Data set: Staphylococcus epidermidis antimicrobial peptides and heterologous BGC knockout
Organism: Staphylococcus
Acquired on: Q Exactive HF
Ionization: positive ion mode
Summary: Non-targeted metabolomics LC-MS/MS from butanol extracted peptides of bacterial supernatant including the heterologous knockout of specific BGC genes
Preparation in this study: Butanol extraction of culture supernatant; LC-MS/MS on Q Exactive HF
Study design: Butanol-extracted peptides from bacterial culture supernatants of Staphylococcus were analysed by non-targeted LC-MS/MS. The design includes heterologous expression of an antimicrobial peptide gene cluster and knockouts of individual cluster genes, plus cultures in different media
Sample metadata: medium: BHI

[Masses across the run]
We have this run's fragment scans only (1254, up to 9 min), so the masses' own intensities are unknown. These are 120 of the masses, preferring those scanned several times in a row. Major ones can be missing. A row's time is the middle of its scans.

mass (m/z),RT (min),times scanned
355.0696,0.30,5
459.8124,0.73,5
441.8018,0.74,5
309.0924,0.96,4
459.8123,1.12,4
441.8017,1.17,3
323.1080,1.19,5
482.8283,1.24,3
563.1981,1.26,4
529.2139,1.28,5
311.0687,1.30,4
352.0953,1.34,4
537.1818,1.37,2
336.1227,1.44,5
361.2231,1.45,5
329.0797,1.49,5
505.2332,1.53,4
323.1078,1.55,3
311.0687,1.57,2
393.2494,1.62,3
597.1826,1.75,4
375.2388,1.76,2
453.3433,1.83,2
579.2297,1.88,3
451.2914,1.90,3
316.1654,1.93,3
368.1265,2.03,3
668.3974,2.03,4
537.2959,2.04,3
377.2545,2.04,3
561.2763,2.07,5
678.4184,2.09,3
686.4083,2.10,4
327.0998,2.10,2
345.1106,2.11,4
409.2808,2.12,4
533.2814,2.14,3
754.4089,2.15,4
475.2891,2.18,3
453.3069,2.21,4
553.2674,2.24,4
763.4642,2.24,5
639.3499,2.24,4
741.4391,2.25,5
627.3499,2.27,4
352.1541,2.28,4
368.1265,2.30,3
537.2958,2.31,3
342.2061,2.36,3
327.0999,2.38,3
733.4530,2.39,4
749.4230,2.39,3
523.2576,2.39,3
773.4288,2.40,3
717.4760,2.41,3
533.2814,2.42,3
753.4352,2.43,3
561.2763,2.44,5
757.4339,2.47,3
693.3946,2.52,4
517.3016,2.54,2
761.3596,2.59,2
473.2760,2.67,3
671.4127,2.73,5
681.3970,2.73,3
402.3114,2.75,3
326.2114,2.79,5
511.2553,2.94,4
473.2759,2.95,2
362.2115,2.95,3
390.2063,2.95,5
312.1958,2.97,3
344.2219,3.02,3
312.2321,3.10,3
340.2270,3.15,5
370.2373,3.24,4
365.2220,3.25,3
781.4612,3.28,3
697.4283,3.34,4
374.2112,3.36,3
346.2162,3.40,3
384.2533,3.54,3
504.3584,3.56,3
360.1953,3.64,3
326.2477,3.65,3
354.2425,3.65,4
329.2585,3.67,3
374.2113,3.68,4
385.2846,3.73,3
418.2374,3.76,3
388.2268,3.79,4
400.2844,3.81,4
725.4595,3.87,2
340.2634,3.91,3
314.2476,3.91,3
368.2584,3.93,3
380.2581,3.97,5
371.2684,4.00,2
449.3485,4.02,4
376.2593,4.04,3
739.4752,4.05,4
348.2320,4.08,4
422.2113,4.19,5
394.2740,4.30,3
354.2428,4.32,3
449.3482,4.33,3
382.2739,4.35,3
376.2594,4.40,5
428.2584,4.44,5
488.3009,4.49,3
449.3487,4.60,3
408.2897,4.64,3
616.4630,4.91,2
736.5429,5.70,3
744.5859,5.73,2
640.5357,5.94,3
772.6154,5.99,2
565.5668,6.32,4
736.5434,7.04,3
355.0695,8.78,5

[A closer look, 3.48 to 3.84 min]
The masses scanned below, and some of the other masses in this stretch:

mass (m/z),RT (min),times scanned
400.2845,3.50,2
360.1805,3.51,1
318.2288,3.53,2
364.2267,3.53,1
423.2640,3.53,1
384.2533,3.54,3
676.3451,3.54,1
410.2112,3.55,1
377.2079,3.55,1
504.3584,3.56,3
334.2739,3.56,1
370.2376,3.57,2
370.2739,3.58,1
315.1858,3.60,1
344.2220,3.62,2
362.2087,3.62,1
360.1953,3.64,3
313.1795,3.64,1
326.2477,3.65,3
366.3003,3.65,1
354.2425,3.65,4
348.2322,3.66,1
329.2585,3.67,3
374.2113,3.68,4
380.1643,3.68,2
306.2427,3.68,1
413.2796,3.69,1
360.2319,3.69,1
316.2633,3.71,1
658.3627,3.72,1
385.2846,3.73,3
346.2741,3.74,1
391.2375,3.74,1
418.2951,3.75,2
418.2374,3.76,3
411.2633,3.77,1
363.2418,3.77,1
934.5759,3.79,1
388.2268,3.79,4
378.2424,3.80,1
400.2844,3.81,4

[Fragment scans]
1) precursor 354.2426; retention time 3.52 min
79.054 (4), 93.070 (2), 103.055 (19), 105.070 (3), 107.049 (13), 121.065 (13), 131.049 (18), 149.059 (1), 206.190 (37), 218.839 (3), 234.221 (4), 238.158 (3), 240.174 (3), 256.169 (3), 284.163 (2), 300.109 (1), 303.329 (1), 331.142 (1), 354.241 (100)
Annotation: Ranked ion formulas (unconfirmed): C23H32NO2+ 0.76. The first would be C23H31NO2 as [M+H]+. Under C23H32NO2+: assigned product ions: 206.190 C14H24N+, 131.049 C9H7O+, 121.065 C8H9O+, 107.049 C7H7O+, 105.070 C8H9+, 103.055 C8H7+, 93.070 C7H9+, 79.054 C6H7+. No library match.

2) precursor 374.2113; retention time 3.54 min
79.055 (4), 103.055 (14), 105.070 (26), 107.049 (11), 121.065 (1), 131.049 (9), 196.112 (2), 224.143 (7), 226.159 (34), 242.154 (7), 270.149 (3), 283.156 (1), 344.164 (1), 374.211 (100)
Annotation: Ion formula C25H28NO2+; adduct and structure open.
Annotated peaks: 79.055 C6H7+; 103.055 C8H7+; 105.070 C8H9+; 107.049 C7H7O+; 121.065 C8H9O+; 131.049 C9H7O+; 196.112 C14H14N+; 224.143 C16H18N+; 226.159 C16H20N+; 242.154 C16H20NO+; 270.149 C17H20NO2+; 374.211 C25H28NO2+ (precursor)

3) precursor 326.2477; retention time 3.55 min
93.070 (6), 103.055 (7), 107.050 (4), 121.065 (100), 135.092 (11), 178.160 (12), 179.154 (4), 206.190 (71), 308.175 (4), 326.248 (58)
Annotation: Ion formula C22H32NO+; adduct and structure open.
Annotated peaks: 93.070 C7H9+; 103.055 C8H7+; 121.065 C8H9O+; 178.160 C12H20N+; 206.190 C14H24N+; 326.248 C22H32NO+ (precursor)

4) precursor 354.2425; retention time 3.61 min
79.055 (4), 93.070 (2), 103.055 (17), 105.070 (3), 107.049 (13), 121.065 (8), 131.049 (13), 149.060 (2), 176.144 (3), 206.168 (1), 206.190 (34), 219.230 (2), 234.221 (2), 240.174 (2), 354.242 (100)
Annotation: Ion formula C23H32NO2+; adduct and structure open.
Annotated peaks: 79.055 C6H7+; 93.070 C7H9+; 103.055 C8H7+; 105.070 C8H9+; 107.049 C7H7O+; 121.065 C8H9O+; 131.049 C9H7O+; 149.060 C9H9O2+; 176.144 C12H18N+; 206.190 C14H24N+; 234.221 C16H28N+; 354.242 C23H32NO2+ (precursor)

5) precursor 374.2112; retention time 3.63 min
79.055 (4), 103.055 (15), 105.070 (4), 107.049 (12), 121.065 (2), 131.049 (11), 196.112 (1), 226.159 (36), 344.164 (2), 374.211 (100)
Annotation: Ion formula C25H28NO2+; adduct and structure open.
Annotated peaks: 79.055 C6H7+; 103.055 C8H7+; 105.070 C8H9+; 107.049 C7H7O+; 121.065 C8H9O+; 131.049 C9H7O+; 226.159 C16H20N+; 374.211 C25H28NO2+ (precursor)

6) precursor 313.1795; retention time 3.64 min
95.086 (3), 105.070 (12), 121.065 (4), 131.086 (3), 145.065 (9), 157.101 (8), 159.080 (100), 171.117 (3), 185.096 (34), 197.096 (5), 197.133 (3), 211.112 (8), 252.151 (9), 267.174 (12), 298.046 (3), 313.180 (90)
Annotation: Ion formula C20H25O3+; adduct and structure open. Class: Prenol lipids.
Annotated peaks: 105.070 C8H9+; 121.065 C8H9O+; 145.065 C10H9O+; 157.101 C12H13+; 159.080 C11H11O+; 185.096 C13H13O+; 197.096 C14H13O+; 211.112 C15H15O+; 313.180 C20H25O3+ (precursor)

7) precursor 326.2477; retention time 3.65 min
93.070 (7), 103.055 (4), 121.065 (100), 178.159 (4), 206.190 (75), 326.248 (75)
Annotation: Ion C22H32NO+, likely [M+H]+ of C22H31NO; structure open.
Annotated peaks: 93.070 C7H9+; 121.065 C8H9O+; 206.190 C14H24N+; 326.248 C22H32NO+ (precursor)
Ranked candidates for C22H31NO [M+H]+: Oc1ccc(CCNCCCCCCCCc2ccccc2)cc1 (in silico), p=0.17; none of these, p=0.83

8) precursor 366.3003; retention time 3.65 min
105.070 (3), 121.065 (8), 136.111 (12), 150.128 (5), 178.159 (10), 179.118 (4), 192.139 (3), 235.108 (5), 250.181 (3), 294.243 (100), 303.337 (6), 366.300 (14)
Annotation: Ion formula C22H40NO3+; adduct and structure open.
Annotated peaks: 121.065 C8H9O+; 136.111 C9H14N+; 150.128 C10H16N+; 178.159 C12H20N+; 294.243 C18H32NO2+; 366.300 C22H40NO3+ (precursor)

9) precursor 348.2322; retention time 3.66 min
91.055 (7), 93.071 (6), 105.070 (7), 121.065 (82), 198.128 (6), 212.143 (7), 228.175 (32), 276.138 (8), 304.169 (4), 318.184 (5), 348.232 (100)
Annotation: Ion formula C24H30NO+; adduct and structure open.
Annotated peaks: 91.055 C7H7+; 93.071 C7H9+; 105.070 C8H9+; 121.065 C8H9O+; 198.128 C14H16N+; 212.143 C15H18N+; 228.175 C16H22N+; 276.138 C19H18NO+; 348.232 C24H30NO+ (precursor)

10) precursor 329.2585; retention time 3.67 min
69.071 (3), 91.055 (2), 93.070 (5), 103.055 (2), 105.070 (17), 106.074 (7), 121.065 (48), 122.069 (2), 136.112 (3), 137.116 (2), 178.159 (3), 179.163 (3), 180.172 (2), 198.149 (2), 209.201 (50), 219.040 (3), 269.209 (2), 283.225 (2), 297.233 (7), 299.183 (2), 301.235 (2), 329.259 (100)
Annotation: Ion formula C21H33N2O+; adduct and structure open.
Annotated peaks: 69.071 C5H9+; 91.055 C7H7+; 93.070 C7H9+; 105.070 C8H9+; 121.065 C8H9O+; 136.112 C9H14N+; 178.159 C12H20N+; 209.201 C13H25N2+; 297.233 C20H29N2+; 329.259 C21H33N2O+ (precursor)

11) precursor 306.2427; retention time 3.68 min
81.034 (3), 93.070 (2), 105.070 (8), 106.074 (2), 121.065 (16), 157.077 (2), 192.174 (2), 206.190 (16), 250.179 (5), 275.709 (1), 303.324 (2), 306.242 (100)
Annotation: Ion formula C19H32NO2+; adduct and structure open.
Annotated peaks: 81.034 C5H5O+; 93.070 C7H9+; 105.070 C8H9+; 121.065 C8H9O+; 206.190 C14H24N+; 306.242 C19H32NO2+ (precursor)

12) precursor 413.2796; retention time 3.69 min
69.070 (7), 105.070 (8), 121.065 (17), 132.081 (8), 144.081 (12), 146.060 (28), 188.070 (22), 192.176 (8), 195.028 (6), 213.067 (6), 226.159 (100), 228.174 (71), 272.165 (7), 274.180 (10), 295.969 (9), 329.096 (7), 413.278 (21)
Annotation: Best ion formula, uncertain: C25H37N2O3+.
Annotated peaks: 69.070 C5H9+; 105.070 C8H9+; 121.065 C8H9O+; 132.081 C9H10N+; 144.081 C10H10N+; 146.060 C9H8NO+; 188.070 C11H10NO2+; 192.176 C13H22N+; 213.067 C12H9N2O2+; 226.159 C16H20N+; 228.174 C16H22N+; 272.165 C17H22NO2+; 274.180 C17H24NO2+; 413.278 C25H37N2O3+ (precursor)

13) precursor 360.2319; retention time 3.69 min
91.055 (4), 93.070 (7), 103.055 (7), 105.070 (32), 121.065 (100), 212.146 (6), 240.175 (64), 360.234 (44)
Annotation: Best ion formula, uncertain: C25H30NO+.
Annotated peaks: 91.055 C7H7+; 93.070 C7H9+; 103.055 C8H7+; 105.070 C8H9+; 121.065 C8H9O+; 240.175 C17H22N+; 360.234 C25H30NO+ (precursor)

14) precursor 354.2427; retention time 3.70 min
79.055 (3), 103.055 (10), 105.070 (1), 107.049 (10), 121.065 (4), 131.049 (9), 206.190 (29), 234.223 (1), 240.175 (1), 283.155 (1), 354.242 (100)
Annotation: Ion formula C23H32NO2+; adduct and structure open.
Annotated peaks: 79.055 C6H7+; 103.055 C8H7+; 105.070 C8H9+; 107.049 C7H7O+; 121.065 C8H9O+; 131.049 C9H7O+; 206.190 C14H24N+; 240.175 C17H22N+; 354.242 C23H32NO2+ (precursor)

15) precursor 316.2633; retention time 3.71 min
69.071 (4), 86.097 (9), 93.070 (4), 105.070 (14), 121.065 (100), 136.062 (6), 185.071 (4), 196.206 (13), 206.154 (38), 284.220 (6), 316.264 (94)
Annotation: Ion formula C21H34NO+; adduct and structure open.
Annotated peaks: 86.097 C5H12N+; 105.070 C8H9+; 121.065 C8H9O+; 196.206 C13H26N+; 206.154 C13H20NO+; 316.264 C21H34NO+ (precursor)

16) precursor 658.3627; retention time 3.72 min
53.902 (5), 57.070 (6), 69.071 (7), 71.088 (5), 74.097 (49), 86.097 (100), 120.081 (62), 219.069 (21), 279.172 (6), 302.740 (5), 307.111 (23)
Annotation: By mass alone: 120.081 C8H10N+, 86.097 C5H12N+, 74.097 C4H12N+, 57.070 C4H9+. Often a marker: 120.081 (phenylalanine immonium), 86.097 (leucine or isoleucine immonium); isomers are possible. No confident formula. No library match.

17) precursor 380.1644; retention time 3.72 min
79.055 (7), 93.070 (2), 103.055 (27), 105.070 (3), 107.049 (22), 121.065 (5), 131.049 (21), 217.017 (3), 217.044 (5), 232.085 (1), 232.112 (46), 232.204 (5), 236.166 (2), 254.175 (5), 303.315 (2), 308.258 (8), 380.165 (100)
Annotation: Ion C26H22NO2+, likely [M]+ of C26H22NO2; structure open.
Annotated peaks: 79.055 C6H7+; 103.055 C8H7+; 105.070 C8H9+; 107.049 C7H7O+; 121.065 C8H9O+; 131.049 C9H7O+; 232.112 C17H14N+; 380.165 C26H22NO2+ (precursor)
Ranked candidates for C26H22NO2 [M]+: O=C(O)C(Cc1ccccc1)[n+]1cc(-c2ccccc2)cc(-c2ccccc2)c1 (in silico), p=0.07; O=C(O)C(Cc1ccccc1)[n+]1c(-c2ccccc2)cccc1-c1ccccc1 (in silico), p=0.05; none of these, p=0.88

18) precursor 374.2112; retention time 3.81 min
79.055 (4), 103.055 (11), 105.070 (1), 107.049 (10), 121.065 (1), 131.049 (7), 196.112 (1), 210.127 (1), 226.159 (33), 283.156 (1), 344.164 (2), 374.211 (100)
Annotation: Ion formula C25H28NO2+; adduct and structure open.
Annotated peaks: 79.055 C6H7+; 103.055 C8H7+; 107.049 C7H7O+; 131.049 C9H7O+; 226.159 C16H20N+; 374.211 C25H28NO2+ (precursor)

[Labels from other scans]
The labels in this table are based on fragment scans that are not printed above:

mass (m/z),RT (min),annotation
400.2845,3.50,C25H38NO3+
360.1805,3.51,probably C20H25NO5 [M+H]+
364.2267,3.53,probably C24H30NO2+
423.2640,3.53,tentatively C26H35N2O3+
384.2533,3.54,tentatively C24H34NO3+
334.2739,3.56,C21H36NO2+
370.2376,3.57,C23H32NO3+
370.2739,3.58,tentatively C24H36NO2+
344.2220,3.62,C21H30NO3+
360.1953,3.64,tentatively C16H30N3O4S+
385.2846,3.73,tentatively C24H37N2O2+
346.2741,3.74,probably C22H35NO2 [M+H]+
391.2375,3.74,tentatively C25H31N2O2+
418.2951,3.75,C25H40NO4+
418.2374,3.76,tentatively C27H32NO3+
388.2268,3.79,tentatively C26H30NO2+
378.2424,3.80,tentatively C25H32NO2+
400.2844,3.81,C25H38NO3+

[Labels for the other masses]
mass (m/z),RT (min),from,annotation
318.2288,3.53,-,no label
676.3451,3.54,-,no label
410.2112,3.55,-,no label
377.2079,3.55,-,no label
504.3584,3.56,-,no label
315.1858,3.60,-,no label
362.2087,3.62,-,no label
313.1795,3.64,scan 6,C20H25O3+
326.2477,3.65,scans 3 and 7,probably C22H31NO [M+H]+
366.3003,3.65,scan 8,C22H40NO3+
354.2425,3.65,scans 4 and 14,C23H32NO2+
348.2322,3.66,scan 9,C24H30NO+
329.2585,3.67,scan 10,C21H33N2O+
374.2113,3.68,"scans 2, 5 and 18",C25H28NO2+
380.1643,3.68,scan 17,probably C26H22NO2 [M]+
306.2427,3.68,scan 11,C19H32NO2+
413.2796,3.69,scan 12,tentatively C25H37N2O3+
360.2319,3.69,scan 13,tentatively C25H30NO+
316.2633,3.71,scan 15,C21H34NO+
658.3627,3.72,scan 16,no label
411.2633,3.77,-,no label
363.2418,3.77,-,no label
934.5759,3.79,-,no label